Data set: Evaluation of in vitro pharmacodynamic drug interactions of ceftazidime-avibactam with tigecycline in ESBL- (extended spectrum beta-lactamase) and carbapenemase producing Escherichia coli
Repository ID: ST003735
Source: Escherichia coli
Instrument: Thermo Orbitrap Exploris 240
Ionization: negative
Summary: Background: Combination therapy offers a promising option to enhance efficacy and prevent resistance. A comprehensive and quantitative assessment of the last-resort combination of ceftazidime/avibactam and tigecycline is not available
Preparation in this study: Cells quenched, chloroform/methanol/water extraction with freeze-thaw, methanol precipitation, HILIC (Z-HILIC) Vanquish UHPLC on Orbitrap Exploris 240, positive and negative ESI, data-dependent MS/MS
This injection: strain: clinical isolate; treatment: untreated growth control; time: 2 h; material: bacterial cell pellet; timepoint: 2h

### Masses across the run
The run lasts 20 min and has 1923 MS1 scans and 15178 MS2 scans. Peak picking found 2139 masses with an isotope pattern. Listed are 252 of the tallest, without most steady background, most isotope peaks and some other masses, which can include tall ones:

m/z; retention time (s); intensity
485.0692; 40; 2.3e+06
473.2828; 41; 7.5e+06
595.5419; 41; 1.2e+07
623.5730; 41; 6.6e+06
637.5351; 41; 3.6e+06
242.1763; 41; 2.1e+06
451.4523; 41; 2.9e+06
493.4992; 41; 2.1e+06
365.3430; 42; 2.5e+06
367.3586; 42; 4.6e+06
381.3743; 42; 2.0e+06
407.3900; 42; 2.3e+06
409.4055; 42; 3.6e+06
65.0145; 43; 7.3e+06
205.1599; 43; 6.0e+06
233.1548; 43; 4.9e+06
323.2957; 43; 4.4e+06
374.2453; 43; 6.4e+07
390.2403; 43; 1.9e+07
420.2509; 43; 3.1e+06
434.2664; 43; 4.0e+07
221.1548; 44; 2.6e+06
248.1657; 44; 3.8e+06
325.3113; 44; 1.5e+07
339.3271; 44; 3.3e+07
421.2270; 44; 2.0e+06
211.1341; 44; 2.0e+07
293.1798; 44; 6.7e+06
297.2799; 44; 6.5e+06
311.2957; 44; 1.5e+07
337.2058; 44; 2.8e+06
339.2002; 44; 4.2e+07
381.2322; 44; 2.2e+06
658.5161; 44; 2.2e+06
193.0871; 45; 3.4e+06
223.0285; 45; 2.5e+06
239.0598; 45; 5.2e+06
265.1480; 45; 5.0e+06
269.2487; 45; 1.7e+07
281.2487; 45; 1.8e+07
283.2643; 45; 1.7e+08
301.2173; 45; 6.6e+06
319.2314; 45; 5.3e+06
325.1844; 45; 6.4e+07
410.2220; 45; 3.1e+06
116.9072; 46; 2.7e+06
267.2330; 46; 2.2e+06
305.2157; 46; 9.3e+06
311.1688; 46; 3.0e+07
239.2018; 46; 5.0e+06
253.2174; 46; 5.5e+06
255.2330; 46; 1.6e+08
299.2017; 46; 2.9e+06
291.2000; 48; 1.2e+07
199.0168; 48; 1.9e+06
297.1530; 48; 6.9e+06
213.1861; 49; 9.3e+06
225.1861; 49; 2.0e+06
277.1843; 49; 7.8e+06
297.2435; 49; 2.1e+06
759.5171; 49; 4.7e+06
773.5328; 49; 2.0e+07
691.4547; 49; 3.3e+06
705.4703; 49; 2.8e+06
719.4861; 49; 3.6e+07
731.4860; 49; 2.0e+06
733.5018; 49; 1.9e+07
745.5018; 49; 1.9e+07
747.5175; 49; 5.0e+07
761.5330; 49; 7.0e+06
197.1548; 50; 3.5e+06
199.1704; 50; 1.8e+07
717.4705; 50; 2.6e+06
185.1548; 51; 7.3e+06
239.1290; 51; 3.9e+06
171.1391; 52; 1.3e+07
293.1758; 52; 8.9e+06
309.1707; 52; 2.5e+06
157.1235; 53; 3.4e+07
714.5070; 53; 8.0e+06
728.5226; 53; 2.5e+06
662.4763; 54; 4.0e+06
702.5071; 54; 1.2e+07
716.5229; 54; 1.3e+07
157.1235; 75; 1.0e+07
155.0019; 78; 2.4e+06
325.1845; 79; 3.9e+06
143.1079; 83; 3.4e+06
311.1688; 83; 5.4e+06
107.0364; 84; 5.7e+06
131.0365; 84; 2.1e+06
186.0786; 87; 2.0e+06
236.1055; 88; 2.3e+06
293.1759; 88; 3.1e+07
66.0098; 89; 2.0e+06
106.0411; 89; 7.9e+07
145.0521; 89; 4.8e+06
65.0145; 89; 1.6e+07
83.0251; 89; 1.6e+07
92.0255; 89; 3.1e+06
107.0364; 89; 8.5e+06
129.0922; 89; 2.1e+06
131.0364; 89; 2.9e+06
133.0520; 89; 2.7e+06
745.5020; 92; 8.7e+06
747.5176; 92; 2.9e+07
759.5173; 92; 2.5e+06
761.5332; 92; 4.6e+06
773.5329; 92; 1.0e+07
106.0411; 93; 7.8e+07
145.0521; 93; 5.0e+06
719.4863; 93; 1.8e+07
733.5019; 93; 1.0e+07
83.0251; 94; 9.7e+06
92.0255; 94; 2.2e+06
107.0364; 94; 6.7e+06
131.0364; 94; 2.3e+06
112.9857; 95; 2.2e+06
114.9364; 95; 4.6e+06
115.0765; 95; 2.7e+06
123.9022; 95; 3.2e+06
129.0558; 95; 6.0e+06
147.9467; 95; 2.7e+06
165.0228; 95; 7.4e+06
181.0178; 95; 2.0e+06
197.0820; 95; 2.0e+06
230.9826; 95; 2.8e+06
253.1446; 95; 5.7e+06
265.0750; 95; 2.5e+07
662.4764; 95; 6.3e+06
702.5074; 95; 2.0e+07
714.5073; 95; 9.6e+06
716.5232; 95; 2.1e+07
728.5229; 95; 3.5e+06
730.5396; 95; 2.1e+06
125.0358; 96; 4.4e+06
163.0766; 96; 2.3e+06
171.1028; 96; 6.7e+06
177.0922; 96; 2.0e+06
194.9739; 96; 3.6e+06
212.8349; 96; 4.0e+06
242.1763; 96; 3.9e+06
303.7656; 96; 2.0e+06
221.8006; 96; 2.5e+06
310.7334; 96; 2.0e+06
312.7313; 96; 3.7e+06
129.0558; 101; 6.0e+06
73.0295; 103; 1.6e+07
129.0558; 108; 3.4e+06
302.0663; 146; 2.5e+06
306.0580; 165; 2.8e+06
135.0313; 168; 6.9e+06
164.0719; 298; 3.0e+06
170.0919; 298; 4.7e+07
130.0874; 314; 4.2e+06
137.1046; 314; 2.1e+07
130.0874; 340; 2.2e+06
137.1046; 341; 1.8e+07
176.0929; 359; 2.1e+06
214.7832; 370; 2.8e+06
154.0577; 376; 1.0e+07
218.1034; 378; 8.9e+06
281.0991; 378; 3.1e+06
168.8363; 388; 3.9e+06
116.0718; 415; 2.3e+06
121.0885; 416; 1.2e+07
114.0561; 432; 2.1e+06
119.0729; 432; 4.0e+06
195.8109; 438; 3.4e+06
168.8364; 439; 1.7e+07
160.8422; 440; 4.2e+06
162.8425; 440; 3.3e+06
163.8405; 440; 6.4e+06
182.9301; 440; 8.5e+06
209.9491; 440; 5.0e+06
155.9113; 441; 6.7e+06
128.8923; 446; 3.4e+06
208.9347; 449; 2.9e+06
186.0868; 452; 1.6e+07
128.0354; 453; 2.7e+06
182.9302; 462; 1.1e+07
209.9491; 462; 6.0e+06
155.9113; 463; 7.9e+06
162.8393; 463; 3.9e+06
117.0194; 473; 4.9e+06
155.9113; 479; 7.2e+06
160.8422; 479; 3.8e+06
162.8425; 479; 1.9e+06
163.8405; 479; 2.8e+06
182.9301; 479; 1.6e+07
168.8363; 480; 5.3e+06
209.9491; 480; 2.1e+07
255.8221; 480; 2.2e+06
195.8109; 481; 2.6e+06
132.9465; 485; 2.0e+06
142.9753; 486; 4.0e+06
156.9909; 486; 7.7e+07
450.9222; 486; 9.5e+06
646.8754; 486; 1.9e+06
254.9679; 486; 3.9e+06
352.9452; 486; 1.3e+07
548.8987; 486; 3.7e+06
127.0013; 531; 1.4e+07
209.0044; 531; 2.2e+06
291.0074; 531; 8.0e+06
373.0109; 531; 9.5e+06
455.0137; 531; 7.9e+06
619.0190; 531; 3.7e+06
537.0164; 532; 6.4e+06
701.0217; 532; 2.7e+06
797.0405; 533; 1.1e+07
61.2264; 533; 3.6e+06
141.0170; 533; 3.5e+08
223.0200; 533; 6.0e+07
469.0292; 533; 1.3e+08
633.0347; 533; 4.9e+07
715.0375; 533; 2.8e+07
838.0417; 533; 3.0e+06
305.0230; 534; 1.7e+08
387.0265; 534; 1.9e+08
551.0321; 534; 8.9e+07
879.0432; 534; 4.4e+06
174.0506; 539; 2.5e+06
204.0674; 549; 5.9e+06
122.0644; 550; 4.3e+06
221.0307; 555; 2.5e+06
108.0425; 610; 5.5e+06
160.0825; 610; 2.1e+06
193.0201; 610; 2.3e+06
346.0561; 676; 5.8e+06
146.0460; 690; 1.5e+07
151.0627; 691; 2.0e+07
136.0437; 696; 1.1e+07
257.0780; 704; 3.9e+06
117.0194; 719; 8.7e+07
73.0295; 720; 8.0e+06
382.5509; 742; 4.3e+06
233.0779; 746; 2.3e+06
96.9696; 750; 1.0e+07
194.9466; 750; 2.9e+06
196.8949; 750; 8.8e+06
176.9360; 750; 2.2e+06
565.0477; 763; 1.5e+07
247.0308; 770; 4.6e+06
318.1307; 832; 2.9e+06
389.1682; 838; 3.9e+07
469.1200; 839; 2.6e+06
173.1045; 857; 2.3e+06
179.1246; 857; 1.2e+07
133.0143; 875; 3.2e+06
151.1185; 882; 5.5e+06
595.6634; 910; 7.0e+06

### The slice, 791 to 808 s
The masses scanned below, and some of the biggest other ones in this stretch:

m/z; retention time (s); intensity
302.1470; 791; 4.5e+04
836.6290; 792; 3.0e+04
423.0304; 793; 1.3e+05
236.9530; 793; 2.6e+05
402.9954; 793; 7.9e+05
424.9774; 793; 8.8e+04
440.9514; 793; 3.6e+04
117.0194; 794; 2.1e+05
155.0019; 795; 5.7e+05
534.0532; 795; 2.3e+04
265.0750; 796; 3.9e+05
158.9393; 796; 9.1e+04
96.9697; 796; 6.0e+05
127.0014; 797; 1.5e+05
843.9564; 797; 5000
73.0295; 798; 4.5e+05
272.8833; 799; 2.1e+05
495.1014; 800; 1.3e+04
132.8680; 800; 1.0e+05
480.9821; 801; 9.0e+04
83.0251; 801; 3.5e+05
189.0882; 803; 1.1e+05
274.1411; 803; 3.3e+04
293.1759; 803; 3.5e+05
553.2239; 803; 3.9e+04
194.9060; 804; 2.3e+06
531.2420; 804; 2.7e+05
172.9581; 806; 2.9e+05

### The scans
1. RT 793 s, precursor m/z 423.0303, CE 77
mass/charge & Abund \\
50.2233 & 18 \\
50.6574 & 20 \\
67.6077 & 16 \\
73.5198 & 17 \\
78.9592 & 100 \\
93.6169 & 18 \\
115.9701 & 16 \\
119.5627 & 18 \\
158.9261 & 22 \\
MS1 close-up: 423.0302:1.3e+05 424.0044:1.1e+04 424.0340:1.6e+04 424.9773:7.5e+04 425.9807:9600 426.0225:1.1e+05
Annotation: [M-H]- of C12H18N4O7P2S, probably Thiamine pyrophosphate, Cc1ncc(C[n+]2csc(CCOP(=O)([O-])OP(=O)(O)O)c2C)c(N)n1. Much of the strong signal is not assigned to this ion.

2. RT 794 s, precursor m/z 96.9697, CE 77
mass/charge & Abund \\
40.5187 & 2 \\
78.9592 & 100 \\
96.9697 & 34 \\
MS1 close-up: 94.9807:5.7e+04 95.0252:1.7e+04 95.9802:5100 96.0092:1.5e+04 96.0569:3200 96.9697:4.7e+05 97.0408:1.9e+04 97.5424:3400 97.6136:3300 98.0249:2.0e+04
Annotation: Ion formula CH2ClO3-; adduct and structure open. A better scan would help confirm this.
Candidates for CH3ClO3 [M-H]-, with the chance of each:
- chloromethanetriol, OC(O)(O)Cl (15%)
- none of these (85%)
Assigned peaks:
- 78.9592: CClO2-
- 96.9697: CH2ClO3- precursor

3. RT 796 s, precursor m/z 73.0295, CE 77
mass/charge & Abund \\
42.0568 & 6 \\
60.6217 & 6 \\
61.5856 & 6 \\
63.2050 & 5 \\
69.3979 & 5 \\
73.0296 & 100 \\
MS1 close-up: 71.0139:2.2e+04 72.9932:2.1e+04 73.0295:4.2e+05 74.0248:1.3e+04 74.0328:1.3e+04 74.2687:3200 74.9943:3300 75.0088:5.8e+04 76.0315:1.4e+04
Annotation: Ion formula C3H5O2-; adduct and structure open. A better scan would help confirm this.

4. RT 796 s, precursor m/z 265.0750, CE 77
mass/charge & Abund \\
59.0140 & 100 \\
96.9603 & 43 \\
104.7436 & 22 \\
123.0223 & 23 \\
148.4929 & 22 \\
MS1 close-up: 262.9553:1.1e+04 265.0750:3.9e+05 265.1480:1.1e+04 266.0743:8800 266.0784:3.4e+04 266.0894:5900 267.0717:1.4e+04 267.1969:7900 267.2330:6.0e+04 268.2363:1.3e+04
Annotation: Ion formula probably C10H17O6S-.
Assigned peaks:
- 59.0140: C2H3O2-
- 96.9603: HO4S-

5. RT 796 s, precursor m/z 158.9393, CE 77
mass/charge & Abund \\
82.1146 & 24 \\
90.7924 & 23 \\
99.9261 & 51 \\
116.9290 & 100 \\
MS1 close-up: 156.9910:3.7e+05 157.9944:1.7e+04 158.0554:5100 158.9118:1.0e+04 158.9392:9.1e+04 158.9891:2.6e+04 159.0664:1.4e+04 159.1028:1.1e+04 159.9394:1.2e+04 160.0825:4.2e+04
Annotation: Reads as inorganic or metal-containing ion. A better scan would help confirm this.

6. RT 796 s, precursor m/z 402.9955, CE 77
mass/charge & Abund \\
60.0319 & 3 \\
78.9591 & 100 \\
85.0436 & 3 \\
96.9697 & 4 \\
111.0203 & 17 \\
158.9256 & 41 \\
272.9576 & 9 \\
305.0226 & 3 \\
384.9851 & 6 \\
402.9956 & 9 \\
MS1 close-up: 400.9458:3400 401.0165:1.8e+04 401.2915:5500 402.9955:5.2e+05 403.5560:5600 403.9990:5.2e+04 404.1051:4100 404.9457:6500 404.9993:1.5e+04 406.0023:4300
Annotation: Putatively Uridine 5'-diphosphate (C9H14N2O12P2, [M-H]-): O=c1ccn(C2OC(COP(=O)(O)OP(=O)(O)O)C(O)C2O)c(=O)[nH]1. Belongs to Nucleosides, nucleotides, and analogues > Pyrimidine nucleotides.
Assigned peaks:
- 78.9591: O3P- metaphosphate
- 111.0203: C4H3N2O2-
- 272.9576: C5H7O9P2-
- 384.9851: C9H11N2O11P2-
- 402.9956: C9H13N2O12P2- precursor

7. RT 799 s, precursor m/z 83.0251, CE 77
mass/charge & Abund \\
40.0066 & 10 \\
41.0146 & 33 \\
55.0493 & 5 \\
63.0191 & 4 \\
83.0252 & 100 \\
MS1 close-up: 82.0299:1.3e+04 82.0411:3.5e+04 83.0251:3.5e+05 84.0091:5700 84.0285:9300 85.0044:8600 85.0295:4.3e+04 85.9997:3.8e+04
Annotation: Ion formula C3H3N2O-; adduct and structure open.
Candidates for C3H4N2O [M-H]-, with the chance of each:
- 1,3-Dihydroimidazol-2-one, O=c1[nH]cc[nH]1 (28%)
- 4H-1,3-oxazol-5-imine, N=C1CN=CO1 (5%)
- Cyanoacetamide, N#CCC(N)=O (5%)
- none of these (62%)

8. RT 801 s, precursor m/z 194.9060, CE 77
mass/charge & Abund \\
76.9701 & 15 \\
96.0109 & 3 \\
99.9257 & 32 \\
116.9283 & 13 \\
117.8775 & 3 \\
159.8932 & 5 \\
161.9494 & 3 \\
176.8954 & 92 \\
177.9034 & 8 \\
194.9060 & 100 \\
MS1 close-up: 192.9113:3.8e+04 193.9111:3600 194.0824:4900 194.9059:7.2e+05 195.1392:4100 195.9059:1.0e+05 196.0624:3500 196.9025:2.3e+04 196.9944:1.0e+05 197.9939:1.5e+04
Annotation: Reads as inorganic or metal-containing ion.

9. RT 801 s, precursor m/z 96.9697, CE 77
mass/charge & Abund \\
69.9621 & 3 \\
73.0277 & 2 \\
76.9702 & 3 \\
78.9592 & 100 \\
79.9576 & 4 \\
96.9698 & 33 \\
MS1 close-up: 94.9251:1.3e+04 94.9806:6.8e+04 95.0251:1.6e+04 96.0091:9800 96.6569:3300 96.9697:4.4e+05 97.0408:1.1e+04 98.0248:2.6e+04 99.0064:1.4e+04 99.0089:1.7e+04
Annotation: Ion formula probably CH2ClO3-. A better scan would help confirm this.
Candidates for CH3ClO3 [M-H]-, with the chance of each:
- chloromethanetriol, OC(O)(O)Cl (21%)
- none of these (79%)
Assigned peaks:
- 78.9592: CClO2-
- 96.9698: CH2ClO3- precursor

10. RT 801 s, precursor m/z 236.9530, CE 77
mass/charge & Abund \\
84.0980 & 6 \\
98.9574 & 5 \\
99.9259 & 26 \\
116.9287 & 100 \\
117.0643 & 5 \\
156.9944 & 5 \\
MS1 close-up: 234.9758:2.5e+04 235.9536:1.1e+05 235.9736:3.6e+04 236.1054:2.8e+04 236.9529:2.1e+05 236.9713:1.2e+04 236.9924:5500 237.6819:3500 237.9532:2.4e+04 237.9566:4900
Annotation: Reads as inorganic or metal-containing ion. A better scan would help confirm this.

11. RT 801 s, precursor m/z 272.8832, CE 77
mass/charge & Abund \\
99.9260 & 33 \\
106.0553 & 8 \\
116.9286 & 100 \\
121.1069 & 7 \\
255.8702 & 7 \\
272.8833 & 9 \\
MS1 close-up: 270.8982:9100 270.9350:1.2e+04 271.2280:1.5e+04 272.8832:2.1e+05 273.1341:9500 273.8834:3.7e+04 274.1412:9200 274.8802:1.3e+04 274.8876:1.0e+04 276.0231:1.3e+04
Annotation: Reads as inorganic or metal-containing ion.

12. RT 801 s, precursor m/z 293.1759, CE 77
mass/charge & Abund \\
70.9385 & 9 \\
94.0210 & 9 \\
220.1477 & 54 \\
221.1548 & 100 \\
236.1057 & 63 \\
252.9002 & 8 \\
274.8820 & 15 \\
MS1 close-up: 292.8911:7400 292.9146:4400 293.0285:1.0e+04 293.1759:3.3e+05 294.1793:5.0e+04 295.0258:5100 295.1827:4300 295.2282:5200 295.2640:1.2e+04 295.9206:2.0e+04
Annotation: Candidate ion formulas, none certain: C17H25O4-, score 0.86.

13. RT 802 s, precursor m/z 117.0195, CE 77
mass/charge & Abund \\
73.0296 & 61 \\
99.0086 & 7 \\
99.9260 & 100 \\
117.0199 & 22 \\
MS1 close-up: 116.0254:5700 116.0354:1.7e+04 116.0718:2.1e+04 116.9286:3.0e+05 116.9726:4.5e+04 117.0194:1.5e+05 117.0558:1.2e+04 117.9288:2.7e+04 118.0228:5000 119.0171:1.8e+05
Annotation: Ion formula C4H5O4-; adduct and structure open. The spectrum may be mixed.

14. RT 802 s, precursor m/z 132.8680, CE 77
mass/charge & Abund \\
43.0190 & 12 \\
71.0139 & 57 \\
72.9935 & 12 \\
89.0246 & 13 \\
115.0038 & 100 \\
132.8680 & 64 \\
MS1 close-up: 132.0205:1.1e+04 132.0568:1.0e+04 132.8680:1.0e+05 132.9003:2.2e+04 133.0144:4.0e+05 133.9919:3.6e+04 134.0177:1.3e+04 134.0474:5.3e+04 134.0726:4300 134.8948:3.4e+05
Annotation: No confident match or formula. The spectrum may be mixed.

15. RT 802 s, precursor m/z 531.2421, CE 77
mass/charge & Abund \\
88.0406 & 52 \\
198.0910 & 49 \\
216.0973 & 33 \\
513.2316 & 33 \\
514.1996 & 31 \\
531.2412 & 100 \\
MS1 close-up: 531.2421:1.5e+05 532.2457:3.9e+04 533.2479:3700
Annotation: Likely formula C21H36N6O10 ([M-H]-, ion C21H35N6O10-).
Assigned peaks:
- 88.0406: C3H6NO2-
- 198.0910: C11H10N4-•
- 216.0973: C6H12N6O3-•
- 513.2316: C21H33N6O9-
- 531.2412: C21H35N6O10- precursor

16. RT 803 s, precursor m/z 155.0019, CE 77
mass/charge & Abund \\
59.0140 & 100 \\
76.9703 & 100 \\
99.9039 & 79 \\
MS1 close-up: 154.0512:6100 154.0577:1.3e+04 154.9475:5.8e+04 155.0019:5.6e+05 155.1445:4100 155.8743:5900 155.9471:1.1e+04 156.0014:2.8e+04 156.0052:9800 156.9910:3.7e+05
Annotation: Ion formula probably C3H7O5S-.
Assigned peaks:
- 59.0140: C2H3O2-
- 76.9703: CHO2S-

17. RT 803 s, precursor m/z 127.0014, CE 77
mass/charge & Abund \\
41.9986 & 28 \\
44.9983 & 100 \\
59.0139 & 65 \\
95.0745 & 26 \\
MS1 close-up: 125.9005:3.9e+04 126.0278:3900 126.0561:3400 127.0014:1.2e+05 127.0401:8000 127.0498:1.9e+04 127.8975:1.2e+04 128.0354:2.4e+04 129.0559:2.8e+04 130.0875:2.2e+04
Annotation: Reads as salt cluster ion (C3H4O4Na-).

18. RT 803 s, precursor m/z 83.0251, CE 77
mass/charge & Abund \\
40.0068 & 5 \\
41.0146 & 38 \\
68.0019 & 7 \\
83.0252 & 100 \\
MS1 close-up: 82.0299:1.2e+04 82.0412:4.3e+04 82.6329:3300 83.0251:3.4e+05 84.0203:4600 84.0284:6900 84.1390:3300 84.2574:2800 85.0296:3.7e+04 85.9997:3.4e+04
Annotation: Likely formula C3H4N2O ([M-H]-, ion C3H3N2O-).
Candidates for C3H4N2O [M-H]-, with the chance of each:
- N-cyanoacetamide, CC(=O)NC#N (43%)
- none of these (57%)
Assigned peaks:
- 68.0019: C2N2O-•
- 83.0252: C3H3N2O- precursor

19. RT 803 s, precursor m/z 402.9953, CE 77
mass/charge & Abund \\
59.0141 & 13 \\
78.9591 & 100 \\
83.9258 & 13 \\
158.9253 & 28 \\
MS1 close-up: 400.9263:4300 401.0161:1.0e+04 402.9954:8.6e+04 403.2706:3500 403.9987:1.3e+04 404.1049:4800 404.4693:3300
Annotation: Likely Uridine 5'-diphosphate, O=c1ccn(C2OC(COP(=O)(O)OP(=O)(O)O)C(O)C2O)c(=O)[nH]1 or a close isomer (C9H14N2O12P2, [M-H]-).
Candidates for C9H14N2O12P2 [M-H]-, with the chance of each:
- Uridine 5'-diphosphate, O=c1ccn(C2OC(COP(=O)(O)OP(=O)(O)O)C(O)C2O)c(=O)[nH]1 (15%)
- O=c1ccn(C2OC(COP(=O)(O)O)C(OP(=O)(O)O)C2O)c(=O)[nH]1 (5%)
- none of these (80%)
Assigned peaks:
- 59.0141: C2H3O2-
- 78.9591: O3P-

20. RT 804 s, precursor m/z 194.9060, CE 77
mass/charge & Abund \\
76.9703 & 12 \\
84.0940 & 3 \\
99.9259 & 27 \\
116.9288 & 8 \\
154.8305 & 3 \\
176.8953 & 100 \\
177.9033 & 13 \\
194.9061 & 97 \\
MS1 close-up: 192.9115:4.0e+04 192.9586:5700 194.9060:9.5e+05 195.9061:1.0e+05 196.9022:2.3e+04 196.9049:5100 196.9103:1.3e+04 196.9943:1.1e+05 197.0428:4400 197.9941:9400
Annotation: Reads as inorganic or metal-containing ion.

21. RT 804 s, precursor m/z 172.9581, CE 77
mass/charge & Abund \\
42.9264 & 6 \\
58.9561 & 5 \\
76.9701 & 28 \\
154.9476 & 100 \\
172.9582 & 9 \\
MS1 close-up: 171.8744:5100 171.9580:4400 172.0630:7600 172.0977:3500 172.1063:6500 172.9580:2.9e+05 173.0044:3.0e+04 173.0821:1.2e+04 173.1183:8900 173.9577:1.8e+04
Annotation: Ion formula probably C2H5O5S2-. A better scan would help confirm this.
Assigned peaks:
- 76.9701: CHO2S-
- 154.9476: C2H3O4S2-
- 172.9582: C2H5O5S2- precursor

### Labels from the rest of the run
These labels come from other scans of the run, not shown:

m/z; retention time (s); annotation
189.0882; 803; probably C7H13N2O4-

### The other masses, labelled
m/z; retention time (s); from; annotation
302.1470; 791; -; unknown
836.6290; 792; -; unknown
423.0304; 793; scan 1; likely Thiamine pyrophosphate, C12H18N4O7P2S [M-H]- (the spectrum may be mixed)
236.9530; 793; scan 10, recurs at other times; probably an inorganic or metal-containing ion (perhaps background, or a peak's tail)
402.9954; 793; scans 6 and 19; putatively Uridine 5'-diphosphate, C9H14N2O12P2 [M-H]-
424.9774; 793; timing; probably [M+Na-2H]- of the molecule that gives 402.9954 (putatively Uridine 5'-diphosphate)
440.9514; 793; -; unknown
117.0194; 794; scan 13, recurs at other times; probably C4H5O4- (the spectrum may be mixed) (perhaps background, or a peak's tail)
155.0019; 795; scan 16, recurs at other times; tentatively C3H7O5S- (perhaps background, or a peak's tail)
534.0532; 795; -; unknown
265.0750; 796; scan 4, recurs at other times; tentatively C10H17O6S- (perhaps background, or a peak's tail)
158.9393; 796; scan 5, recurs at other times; probably an inorganic or metal-containing ion (perhaps background, or a peak's tail)
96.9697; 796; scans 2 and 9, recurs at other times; probably CH2ClO3- (perhaps background, or a peak's tail)
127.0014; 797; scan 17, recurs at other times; probably a salt cluster ion (perhaps background, or a peak's tail)
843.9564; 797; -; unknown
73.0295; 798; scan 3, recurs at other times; probably C3H5O2- (perhaps background, or a peak's tail)
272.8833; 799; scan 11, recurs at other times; probably an inorganic or metal-containing ion (perhaps background, or a peak's tail)
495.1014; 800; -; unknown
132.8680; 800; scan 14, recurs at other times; unknown (perhaps background, or a peak's tail)
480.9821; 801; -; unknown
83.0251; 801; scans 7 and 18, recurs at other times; probably C3H4N2O [M-H]- (perhaps background, or a peak's tail)
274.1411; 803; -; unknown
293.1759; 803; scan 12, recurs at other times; unknown (perhaps background, or a peak's tail)
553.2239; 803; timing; probably [M+Na-2H]- of the molecule that gives 531.2420 (C21H36N6O10)
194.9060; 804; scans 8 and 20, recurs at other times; probably an inorganic or metal-containing ion (perhaps background, or a peak's tail)
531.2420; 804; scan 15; probably C21H36N6O10 [M-H]-
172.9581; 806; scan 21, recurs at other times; tentatively C2H5O5S2- (perhaps background, or a peak's tail)

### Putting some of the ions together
- At 793 s, 2 masses probably come from one molecule, putatively Uridine 5'-diphosphate (C9H14N2O12P2): 402.9954 [M-H]- and 424.9774 [M+Na-2H]-.
- At 804 s, 2 masses probably come from one molecule, C21H36N6O10: 531.2420 [M-H]- and 553.2239 [M+Na-2H]-.